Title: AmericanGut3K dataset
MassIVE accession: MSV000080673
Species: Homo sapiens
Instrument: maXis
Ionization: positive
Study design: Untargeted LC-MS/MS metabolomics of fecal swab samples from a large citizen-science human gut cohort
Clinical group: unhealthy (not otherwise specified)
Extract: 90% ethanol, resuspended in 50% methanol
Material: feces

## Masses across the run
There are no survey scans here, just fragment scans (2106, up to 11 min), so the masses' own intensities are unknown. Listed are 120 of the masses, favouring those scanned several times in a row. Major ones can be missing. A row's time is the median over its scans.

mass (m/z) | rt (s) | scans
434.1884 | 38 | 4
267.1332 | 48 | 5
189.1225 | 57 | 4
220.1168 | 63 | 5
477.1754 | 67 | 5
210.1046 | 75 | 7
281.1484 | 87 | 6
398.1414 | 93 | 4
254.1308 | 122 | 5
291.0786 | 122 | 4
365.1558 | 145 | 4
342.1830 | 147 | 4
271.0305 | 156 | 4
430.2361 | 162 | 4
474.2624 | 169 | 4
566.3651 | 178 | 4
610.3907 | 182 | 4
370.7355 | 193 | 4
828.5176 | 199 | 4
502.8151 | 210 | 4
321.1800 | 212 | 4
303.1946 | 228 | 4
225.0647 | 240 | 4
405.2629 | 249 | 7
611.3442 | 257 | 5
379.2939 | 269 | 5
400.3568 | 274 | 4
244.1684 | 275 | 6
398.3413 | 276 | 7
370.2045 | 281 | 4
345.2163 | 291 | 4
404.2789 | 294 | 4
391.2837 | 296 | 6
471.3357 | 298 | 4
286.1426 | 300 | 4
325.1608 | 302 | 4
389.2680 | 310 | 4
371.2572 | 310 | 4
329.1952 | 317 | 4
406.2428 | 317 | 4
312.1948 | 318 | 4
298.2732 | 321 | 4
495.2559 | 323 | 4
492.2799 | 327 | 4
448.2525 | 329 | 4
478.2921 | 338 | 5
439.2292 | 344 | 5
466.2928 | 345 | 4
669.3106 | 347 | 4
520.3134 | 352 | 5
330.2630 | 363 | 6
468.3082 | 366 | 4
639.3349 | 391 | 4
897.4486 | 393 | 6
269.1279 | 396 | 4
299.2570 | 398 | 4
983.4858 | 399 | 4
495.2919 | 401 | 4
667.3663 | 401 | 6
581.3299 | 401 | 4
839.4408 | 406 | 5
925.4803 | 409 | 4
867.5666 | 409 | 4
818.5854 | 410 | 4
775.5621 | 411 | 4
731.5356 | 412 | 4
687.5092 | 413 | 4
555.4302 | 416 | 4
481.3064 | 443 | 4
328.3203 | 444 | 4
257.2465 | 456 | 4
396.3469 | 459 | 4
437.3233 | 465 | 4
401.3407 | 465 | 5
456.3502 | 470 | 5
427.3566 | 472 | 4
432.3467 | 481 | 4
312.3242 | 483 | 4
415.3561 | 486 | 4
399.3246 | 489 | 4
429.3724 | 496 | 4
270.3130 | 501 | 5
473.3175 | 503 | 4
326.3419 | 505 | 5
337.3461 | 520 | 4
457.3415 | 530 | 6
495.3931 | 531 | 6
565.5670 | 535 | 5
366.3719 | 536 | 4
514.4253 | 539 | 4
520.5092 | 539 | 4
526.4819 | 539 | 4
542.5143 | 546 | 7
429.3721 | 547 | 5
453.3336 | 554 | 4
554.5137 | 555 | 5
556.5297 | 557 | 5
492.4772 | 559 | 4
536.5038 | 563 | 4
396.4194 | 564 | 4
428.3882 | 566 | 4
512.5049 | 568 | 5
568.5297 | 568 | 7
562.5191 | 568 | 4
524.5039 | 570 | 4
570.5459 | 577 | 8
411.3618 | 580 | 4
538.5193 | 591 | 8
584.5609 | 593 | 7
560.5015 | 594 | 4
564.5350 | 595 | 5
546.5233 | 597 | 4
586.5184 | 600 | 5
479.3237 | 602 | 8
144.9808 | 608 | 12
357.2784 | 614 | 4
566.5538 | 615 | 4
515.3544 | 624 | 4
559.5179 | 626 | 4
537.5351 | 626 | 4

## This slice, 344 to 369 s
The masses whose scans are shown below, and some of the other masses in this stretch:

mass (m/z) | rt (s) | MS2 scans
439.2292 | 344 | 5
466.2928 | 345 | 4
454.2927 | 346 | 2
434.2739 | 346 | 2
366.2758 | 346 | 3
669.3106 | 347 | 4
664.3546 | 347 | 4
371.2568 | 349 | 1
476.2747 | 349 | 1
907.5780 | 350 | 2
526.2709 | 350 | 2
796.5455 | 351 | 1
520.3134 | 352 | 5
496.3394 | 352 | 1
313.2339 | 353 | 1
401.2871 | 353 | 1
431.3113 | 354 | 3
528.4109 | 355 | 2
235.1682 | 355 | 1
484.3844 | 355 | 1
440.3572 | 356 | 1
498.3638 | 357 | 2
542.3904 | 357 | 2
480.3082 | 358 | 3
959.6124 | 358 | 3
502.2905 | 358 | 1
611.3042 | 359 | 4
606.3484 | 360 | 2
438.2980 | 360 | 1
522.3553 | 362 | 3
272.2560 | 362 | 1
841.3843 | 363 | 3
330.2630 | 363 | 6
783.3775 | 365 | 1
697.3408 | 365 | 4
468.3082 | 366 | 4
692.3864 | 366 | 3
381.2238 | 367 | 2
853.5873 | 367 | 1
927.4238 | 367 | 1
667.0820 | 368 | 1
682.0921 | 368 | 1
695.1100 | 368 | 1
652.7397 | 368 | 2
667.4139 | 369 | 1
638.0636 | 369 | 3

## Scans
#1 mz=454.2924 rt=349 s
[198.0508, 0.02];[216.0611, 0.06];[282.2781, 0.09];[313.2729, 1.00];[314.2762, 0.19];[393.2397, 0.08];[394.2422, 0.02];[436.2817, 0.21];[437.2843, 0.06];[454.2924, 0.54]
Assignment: Fragments are those of a lysophosphatidylethanolamine. Mass fits LPE 16:0, C21H44NO7P, as [M+H]+. Branching and the place of the chain on the backbone are not determined.
Peak formulas, by exact mass:
- 216.0611 = C5H15NO6P+
- 282.2781 = C18H36NO+
- 313.2729 = C19H37O3+
- 393.2397 = C19H38O6P+
- 436.2817 = C21H43NO6P+
- 454.2924 = precursor

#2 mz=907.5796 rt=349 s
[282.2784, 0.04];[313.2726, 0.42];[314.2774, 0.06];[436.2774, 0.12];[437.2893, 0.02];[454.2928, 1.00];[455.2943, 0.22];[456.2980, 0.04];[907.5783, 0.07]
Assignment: Appears at about the same time as scan 1, and the two masses fit one molecule, C21H44NO7P, as [M+H]+ there and [2M+H]+ here. So this ion is probably C42H89N2O14P2+.
Peak formulas, by exact mass:
- 282.2784 = C18H36NO+
- 436.2774 = C21H43NO6P+
- 907.5783 = precursor

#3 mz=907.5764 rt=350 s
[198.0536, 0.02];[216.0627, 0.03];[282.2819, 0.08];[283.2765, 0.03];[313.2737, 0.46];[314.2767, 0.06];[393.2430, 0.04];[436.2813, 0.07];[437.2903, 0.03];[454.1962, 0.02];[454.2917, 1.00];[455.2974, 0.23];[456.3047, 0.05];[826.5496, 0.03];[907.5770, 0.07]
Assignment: Appears at about the same time as scan 1, and the two masses fit one molecule, C21H44NO7P, as [M+H]+ there and [2M+H]+ here. The ion is then C42H89N2O14P2+.

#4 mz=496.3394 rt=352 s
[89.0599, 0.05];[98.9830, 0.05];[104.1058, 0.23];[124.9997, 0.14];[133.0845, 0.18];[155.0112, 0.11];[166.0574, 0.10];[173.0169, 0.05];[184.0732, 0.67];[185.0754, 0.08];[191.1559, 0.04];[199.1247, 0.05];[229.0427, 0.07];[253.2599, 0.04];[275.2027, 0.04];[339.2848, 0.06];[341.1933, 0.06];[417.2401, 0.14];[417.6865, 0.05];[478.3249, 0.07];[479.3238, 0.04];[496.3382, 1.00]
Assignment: [M+H]+ of LPC 16:0, C24H50NO7P (rule-based lipid annotation).
Peak formulas, by exact mass:
- 98.9830 = H4O4P+
- 104.1058 = C5H14NO+
- 124.9997 = C2H6O4P+
- 339.2848 = C21H39O3+
- 478.3249 = C24H49NO6P+
- 496.3382 = precursor

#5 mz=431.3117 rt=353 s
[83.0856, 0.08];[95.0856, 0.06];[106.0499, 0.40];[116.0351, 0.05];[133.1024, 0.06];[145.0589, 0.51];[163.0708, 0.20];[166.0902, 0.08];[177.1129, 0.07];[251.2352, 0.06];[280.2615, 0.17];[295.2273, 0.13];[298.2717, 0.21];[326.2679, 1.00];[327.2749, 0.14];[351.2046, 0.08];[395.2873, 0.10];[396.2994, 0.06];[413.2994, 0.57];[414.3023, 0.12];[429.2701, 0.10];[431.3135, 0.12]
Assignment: Likely formula C22H42N2O6 ([M+H]+, ion C22H43N2O6+). (p = 0.96). Likely class: Carboxylic acids and derivatives.
Peak formulas, by exact mass:
- 83.0856 = C6H11+
- 95.0856 = C7H11+
- 106.0499 = C3H8NO3+
- 145.0589 = C5H9N2O3+
- 163.0708 = C5H11N2O4+
- 251.2352 = C17H31O+
- 280.2615 = C18H34NO+
- 298.2717 = C18H36NO2+
- 326.2679 = C19H36NO3+
- 395.2873 = C22H39N2O4+
- 413.2994 = C22H41N2O5+
- 431.3135 = precursor
Candidates for C22H42N2O6 [M+H]+, with the chance of each:
- 0.46 N-3-hydroxy-13-methyl-hexadecanoyl glycyl-serine, CC(C)CCCCCCCCCCCC(O)CC(=O)NCC(=O)NC(CO)C(=O)O
- 0.04 CCCCCCCCCCCCCCC(O)CC(=O)NCC(=O)NC(CO)C(=O)O (in silico)
- 0.50 not listed

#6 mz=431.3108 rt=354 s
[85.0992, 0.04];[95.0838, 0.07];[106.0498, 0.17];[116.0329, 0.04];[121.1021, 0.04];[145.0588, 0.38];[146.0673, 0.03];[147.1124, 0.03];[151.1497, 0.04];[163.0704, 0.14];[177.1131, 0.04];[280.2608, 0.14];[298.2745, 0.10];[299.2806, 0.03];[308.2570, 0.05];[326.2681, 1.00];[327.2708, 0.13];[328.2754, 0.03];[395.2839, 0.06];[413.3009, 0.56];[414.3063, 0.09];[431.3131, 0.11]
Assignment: Likely formula C22H42N2O6 ([M+H]+, ion C22H43N2O6+). (p = 0.98).
Peak formulas, by exact mass:
- 95.0838 = C7H11+
- 106.0498 = C3H8NO3+
- 145.0588 = C5H9N2O3+
- 163.0704 = C5H11N2O4+
- 280.2608 = C18H34NO+
- 308.2570 = C19H34NO2+
- 326.2681 = C19H36NO3+
- 413.3009 = C22H41N2O5+
- 431.3131 = precursor
Candidates for C22H42N2O6 [M+H]+, with the chance of each:
- 0.46 N-3-hydroxy-13-methyl-hexadecanoyl glycyl-serine, CC(C)CCCCCCCCCCCC(O)CC(=O)NCC(=O)NC(CO)C(=O)O
- 0.04 CCCCCCCCCCCCCCC(O)CC(=O)NCC(=O)NC(CO)C(=O)O (in silico)
- 0.50 not listed

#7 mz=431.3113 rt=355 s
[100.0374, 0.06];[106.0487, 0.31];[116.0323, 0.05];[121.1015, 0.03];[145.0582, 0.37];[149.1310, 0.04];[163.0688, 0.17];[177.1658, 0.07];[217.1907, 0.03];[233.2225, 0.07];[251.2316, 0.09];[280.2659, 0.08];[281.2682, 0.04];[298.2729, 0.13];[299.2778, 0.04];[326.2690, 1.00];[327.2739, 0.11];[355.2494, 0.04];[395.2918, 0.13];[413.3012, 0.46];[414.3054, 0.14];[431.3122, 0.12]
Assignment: Likely formula C22H42N2O6 ([M+H]+, ion C22H43N2O6+). (p = 0.98).
Peak formulas, by exact mass:
- 100.0374 = C4H6NO2+
- 106.0487 = C3H8NO3+
- 116.0323 = C4H6NO3+
- 149.1310 = C11H17+
- 163.0688 = C5H11N2O4+
- 233.2225 = C12H29N2O2+
- 298.2729 = C18H36NO2+
- 326.2690 = C19H36NO3+
- 413.3012 = C22H41N2O5+
- 431.3122 = precursor
Candidates for C22H42N2O6 [M+H]+, with the chance of each:
- 0.46 N-3-hydroxy-13-methyl-hexadecanoyl glycyl-serine, CC(C)CCCCCCCCCCCC(O)CC(=O)NCC(=O)NC(CO)C(=O)O
- 0.04 CCCCCCCCCCCCCCC(O)CC(=O)NCC(=O)NC(CO)C(=O)O (in silico)
- 0.50 not listed

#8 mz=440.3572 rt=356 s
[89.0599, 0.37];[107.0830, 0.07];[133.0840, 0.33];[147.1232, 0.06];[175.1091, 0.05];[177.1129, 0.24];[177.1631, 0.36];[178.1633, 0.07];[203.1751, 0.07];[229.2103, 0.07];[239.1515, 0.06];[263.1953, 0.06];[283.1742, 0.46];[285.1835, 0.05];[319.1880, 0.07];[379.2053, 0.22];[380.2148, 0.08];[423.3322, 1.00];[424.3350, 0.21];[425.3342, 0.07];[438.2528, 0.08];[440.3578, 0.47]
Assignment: Ion formula C22H50NO7+; adduct and structure open. (p = 0.99).
Peak formulas, by exact mass:
- 89.0599 = C4H9O2+
- 133.0840 = C6H13O3+
- 175.1091 = C12H15O+
- 177.1631 = C13H21+
- 283.1742 = C12H27O7+
- 423.3322 = C22H47O7+
- 440.3578 = precursor

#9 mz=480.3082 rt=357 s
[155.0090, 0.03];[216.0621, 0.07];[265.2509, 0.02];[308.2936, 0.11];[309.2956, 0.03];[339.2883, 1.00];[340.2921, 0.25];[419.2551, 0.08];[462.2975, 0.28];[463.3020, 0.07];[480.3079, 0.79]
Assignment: LPE 18:1, C23H46NO7P, [M+H]+; lysophosphatidylethanolamine by its class-specific fragments.
Peak formulas, by exact mass:
- 216.0621 = C5H15NO6P+
- 308.2936 = C20H38NO+
- 339.2883 = C21H39O3+
- 419.2551 = C21H40O6P+
- 462.2975 = C23H45NO6P+
- 480.3079 = precursor

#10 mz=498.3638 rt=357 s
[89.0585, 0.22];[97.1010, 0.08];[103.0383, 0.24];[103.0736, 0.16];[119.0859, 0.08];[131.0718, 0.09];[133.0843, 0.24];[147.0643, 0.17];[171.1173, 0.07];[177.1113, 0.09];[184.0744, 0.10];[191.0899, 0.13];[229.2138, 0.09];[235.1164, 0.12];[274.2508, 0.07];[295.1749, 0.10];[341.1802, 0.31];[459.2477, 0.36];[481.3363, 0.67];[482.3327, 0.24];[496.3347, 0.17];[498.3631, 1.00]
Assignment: Ion formula C24H52NO9+; adduct and structure open. (p = 1.00).
Peak formulas, by exact mass:
- 89.0585 = C4H9O2+
- 97.1010 = C7H13+
- 103.0383 = C4H7O3+
- 103.0736 = C5H11O2+
- 119.0859 = C9H11+
- 133.0843 = C6H13O3+
- 147.0643 = C6H11O4+
- 177.1113 = C8H17O4+
- 191.0899 = C8H15O5+
- 229.2138 = C14H29O2+
- 235.1164 = C10H19O6+
- 295.1749 = C13H27O7+
- 341.1802 = C14H29O9+
- 481.3363 = C24H49O9+
- 482.3327 = C23H48NO9+
- 498.3631 = precursor

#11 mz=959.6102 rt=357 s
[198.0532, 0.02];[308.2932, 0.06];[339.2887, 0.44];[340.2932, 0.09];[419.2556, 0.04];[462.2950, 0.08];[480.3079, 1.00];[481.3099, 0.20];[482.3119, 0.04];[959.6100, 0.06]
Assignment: Appears at about the same time as scan 9, and the two masses fit one molecule, C23H46NO7P, as [M+H]+ there and [2M+H]+ here. That would make the ion C46H93N2O14P2+.
Peak formulas, by exact mass:
- 308.2932 = C20H38NO+
- 959.6100 = precursor

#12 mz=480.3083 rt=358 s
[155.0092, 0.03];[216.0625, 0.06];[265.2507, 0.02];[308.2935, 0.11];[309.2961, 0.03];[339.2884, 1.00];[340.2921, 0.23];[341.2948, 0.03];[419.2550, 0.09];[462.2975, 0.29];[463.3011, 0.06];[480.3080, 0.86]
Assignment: lysophosphatidylethanolamine; LPE 18:1; C23H46NO7P; [M+H]+. The chain is known only by its carbons and double bonds.
Peak formulas, by exact mass:
- 308.2935 = C20H38NO+
- 339.2884 = C21H39O3+
- 419.2550 = C21H40O6P+
- 462.2975 = C23H45NO6P+
- 480.3080 = precursor

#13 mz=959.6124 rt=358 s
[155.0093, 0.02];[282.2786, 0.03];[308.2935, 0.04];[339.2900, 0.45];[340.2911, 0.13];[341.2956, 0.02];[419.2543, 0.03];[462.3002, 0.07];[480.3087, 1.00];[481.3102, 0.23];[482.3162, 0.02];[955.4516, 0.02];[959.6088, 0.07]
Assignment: Appears at about the same time as scan 9, and together they fit one molecule, C23H46NO7P, as [M+H]+ there and [2M+H]+ here. The ion is then C46H93N2O14P2+.
Peak formulas, by exact mass:
- 308.2935 = C20H38NO+
- 959.6088 = precursor

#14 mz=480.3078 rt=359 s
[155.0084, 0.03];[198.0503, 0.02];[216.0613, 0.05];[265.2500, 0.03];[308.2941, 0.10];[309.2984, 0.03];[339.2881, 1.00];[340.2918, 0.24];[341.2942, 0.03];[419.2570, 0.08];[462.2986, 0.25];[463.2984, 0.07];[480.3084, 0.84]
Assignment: lysophosphatidylethanolamine; LPE 18:1; C23H46NO7P; [M+H]+.
Peak formulas, by exact mass:
- 216.0613 = C5H15NO6P+
- 308.2941 = C20H38NO+
- 339.2881 = C21H39O3+
- 480.3084 = precursor

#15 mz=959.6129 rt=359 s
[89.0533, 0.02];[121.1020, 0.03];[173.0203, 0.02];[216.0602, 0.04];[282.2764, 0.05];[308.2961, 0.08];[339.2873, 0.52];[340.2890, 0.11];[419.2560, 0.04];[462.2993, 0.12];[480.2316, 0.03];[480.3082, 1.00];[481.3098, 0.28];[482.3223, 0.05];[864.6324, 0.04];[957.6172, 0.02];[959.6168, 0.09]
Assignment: Appears at about the same time as scan 9, and the two masses fit one molecule, C23H46NO7P, as [M+H]+ there and [2M+H]+ here. The ion is then C46H93N2O14P2+.
Peak formulas, by exact mass:
- 216.0602 = C5H15NO6P+
- 282.2764 = C18H36NO+

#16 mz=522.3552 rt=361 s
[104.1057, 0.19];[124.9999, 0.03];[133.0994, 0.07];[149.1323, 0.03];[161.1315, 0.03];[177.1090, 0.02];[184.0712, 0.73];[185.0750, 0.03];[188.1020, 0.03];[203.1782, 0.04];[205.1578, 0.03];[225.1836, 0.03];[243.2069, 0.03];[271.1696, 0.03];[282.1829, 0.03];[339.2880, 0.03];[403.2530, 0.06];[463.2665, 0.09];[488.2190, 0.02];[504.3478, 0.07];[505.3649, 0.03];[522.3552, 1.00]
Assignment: Lipid: LPC 18:1 (C26H52NO7P, [M+H]+).
Peak formulas, by exact mass:
- 104.1057 = C5H14NO+
- 124.9999 = C2H6O4P+
- 133.0994 = C10H13+
- 161.1315 = C12H17+
- 184.0712 = C5H15NO4P+
- 203.1782 = C15H23+
- 205.1578 = C14H21O+
- 339.2880 = C21H39O3+
- 522.3552 = precursor

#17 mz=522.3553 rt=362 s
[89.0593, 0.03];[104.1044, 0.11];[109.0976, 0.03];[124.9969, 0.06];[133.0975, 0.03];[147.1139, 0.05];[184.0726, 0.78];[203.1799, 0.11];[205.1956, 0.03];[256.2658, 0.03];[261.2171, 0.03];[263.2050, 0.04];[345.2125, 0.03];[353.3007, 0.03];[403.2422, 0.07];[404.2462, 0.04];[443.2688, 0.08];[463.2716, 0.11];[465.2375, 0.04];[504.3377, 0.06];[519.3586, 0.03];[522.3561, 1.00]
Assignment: Ion formula C26H53NO7P+; adduct and structure open. (p = 0.99).
Peak formulas, by exact mass:
- 184.0726 = C5H15NO4P+
- 353.3007 = C22H41O3+
- 504.3377 = C26H51NO6P+
- 522.3561 = precursor

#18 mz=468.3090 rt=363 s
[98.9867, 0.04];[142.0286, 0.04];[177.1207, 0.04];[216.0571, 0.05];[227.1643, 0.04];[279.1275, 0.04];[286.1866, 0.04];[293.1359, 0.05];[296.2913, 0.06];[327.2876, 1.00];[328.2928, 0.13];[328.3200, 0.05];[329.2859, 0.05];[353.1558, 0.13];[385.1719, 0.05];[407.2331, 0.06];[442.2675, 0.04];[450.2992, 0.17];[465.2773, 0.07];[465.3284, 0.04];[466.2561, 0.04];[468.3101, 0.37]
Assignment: Level 3: LPE 17:0 | C22H46NO7P | [M+H]+.
Peak formulas, by exact mass:
- 296.2913 = C19H38NO+
- 327.2876 = C20H39O3+
- 328.3200 = C20H42NO2+
- 468.3101 = precursor

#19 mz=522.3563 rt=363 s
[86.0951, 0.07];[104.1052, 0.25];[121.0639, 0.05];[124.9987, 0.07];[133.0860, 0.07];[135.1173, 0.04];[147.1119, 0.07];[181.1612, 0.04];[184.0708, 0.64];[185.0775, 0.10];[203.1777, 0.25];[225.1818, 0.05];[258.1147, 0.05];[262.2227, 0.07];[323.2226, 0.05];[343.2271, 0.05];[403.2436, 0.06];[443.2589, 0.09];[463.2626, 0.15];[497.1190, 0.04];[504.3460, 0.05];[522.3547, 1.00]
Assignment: [M+H]+ of LPC 18:1, C26H52NO7P (rule-based lipid annotation).
Peak formulas, by exact mass:
- 86.0951 = C5H12N+
- 104.1052 = C5H14NO+
- 121.0639 = C8H9O+
- 124.9987 = C2H6O4P+
- 184.0708 = C5H15NO4P+
- 203.1777 = C15H23+
- 225.1818 = C14H25O2+
- 522.3547 = precursor

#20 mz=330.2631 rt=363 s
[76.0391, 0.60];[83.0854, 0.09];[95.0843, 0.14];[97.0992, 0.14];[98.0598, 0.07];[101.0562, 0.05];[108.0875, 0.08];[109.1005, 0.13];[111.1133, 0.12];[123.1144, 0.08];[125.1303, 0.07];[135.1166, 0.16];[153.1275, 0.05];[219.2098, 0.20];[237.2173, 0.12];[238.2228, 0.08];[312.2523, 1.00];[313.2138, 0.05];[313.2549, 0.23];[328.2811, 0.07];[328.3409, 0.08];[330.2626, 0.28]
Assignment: [M+H]+ of C18H35NO4. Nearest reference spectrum 3-hydroxyhexadecanoyl glycine, CCCCCCCCCCCCCC(O)CC(=O)NCC(=O)O; the fit is partial, so an isomer is as likely. Chain, branch and double-bond positions are not determined.
Peak formulas, by exact mass:
- 76.0391 = C2H6NO2+
- 83.0854 = C6H11+
- 95.0843 = C7H11+
- 97.0992 = C7H13+
- 109.1005 = C8H13+
- 125.1303 = C9H17+
- 135.1166 = C10H15+
- 219.2098 = C16H27+
- 312.2523 = C18H34NO3+
- 330.2626 = precursor

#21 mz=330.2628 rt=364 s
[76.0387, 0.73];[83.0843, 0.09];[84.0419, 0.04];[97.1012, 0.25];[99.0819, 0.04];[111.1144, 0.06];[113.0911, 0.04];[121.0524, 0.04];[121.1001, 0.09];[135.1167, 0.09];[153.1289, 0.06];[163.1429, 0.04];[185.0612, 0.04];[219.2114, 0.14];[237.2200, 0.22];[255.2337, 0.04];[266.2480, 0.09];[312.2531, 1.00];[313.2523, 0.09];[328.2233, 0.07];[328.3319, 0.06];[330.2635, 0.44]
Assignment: Tentative: 3-hydroxyhexadecanoyl glycine (C18H35NO4, [M+H]+), CCCCCCCCCCCCCC(O)CC(=O)NCC(=O)O, or a close isomer. The spectrum does not place double bonds or branches.
Peak formulas, by exact mass:
- 76.0387 = C2H6NO2+
- 83.0843 = C6H11+
- 97.1012 = C7H13+
- 121.1001 = C9H13+
- 135.1167 = C10H15+
- 237.2200 = C16H29O+
- 266.2480 = C17H32NO+
- 312.2531 = C18H34NO3+
- 330.2635 = precursor

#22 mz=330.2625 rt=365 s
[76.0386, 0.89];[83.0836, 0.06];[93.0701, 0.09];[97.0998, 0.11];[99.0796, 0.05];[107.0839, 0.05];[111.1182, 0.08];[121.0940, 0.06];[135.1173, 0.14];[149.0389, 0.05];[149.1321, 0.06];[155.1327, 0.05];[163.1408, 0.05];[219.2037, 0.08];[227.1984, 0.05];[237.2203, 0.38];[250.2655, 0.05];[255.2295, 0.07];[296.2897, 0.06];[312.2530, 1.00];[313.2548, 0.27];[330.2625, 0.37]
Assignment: Level 3: C18H35NO4 | [M+H]+ | 3-hydroxyhexadecanoyl glycine or isomer | CCCCCCCCCCCCCC(O)CC(=O)NCC(=O)O The spectrum does not place double bonds or branches.
Peak formulas, by exact mass:
- 76.0386 = C2H6NO2+
- 83.0836 = C6H11+
- 93.0701 = C7H9+
- 97.0998 = C7H13+
- 107.0839 = C8H11+
- 149.1321 = C11H17+
- 237.2203 = C16H29O+
- 312.2530 = C18H34NO3+
- 330.2625 = precursor

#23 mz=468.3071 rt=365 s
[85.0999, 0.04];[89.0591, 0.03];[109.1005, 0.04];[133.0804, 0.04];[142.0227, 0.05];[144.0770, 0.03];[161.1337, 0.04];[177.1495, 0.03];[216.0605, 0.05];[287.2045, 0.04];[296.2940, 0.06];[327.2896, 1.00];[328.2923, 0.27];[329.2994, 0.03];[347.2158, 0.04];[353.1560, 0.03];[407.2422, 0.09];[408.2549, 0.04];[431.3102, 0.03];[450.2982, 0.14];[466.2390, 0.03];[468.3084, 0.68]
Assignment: Fragments are those of a lysophosphatidylethanolamine. Mass fits LPE 17:0, C22H46NO7P, as [M+H]+.
Peak formulas, by exact mass:
- 216.0605 = C5H15NO6P+
- 296.2940 = C19H38NO+
- 327.2896 = C20H39O3+
- 450.2982 = C22H45NO6P+
- 468.3084 = precursor

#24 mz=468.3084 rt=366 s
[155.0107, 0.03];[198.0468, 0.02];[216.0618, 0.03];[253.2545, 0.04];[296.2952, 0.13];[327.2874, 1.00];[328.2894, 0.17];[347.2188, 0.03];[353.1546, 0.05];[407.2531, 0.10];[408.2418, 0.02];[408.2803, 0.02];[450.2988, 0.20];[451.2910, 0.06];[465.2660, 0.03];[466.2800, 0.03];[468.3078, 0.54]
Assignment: Level 3: LPE 17:0 | C22H46NO7P | [M+H]+. Branching and the place of the chain on the backbone are not determined.
Peak formulas, by exact mass:
- 296.2952 = C19H38NO+
- 327.2874 = C20H39O3+
- 407.2531 = C20H40O6P+
- 468.3078 = precursor

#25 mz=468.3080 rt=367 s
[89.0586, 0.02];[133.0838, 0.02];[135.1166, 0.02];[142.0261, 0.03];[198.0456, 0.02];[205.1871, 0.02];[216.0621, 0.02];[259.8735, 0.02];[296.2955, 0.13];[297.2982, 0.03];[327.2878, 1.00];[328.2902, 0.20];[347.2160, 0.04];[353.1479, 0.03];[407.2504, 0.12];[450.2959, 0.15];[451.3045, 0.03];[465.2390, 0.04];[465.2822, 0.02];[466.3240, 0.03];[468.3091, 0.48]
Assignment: [M+H]+ of LPE 17:0, C22H46NO7P (rule-based lipid annotation). Branching and the place of the chain on the backbone are not determined.
Peak formulas, by exact mass:
- 327.2878 = C20H39O3+
- 407.2504 = C20H40O6P+
- 450.2959 = C22H45NO6P+
- 468.3091 = precursor

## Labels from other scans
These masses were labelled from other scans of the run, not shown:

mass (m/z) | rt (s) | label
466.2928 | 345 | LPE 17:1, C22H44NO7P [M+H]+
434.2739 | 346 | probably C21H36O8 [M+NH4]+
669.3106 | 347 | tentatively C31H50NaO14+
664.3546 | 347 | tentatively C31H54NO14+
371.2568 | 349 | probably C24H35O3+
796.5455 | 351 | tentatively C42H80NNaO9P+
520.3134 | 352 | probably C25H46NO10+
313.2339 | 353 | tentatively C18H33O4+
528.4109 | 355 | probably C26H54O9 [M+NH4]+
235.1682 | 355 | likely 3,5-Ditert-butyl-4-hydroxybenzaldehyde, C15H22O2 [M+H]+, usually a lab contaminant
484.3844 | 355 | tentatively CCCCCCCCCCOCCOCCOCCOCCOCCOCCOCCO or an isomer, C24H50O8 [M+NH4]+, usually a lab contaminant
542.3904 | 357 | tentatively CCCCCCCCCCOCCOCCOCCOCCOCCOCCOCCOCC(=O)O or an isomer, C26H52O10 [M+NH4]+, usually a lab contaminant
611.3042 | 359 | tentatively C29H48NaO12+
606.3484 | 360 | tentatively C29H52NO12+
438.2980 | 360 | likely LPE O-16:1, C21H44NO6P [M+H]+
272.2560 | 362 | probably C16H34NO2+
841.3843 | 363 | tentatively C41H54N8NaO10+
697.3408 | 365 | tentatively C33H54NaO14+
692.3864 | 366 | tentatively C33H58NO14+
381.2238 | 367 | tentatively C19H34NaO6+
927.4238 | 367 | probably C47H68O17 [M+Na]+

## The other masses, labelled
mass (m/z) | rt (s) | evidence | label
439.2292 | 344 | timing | probably [M+Na]+ of the molecule that gives 434.2739 (C21H36O8)
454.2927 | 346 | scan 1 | LPE 16:0, C21H44NO7P [M+H]+
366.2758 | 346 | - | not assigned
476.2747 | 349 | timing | probably [M+Na]+ of the molecule that gives 454.2927 (LPE 16:0)
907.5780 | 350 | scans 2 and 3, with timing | probably [2M+H]+ of the molecule that gives 454.2927 (LPE 16:0)
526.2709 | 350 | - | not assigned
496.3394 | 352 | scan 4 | LPC 16:0, C24H50NO7P [M+H]+
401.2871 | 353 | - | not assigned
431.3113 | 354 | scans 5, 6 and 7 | probably C22H42N2O6 [M+H]+
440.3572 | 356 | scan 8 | C22H50NO7+
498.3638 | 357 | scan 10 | C24H52NO9+
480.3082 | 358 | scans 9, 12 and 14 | LPE 18:1, C23H46NO7P [M+H]+
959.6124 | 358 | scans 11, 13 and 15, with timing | probably [2M+H]+ of the molecule that gives 480.3082 (LPE 18:1)
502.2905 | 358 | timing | probably [M+Na]+ of the molecule that gives 480.3082 (LPE 18:1)
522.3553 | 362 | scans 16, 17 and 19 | LPC 18:1, C26H52NO7P [M+H]+
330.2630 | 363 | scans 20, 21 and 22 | tentatively 3-hydroxyhexadecanoyl glycine or an isomer, C18H35NO4 [M+H]+
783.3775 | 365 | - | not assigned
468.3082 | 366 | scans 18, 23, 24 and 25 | LPE 17:0, C22H46NO7P [M+H]+
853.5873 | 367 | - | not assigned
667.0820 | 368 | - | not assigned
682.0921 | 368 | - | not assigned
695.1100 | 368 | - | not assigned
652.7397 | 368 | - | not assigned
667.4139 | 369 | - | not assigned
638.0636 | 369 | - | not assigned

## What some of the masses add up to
- At 346 s, 3 masses probably come from one molecule, LPE 16:0 (C21H44NO7P): 454.2927 [M+H]+, 476.2747 [M+Na]+ and 907.5780 [2M+H]+.
- At 346 s, 2 masses probably come from one molecule, C21H36O8: 434.2739 [M+NH4]+ and 439.2292 [M+Na]+.
- At 358 s, 3 masses probably come from one molecule, LPE 18:1 (C23H46NO7P): 480.3082 [M+H]+, 502.2905 [M+Na]+ and 959.6124 [2M+H]+.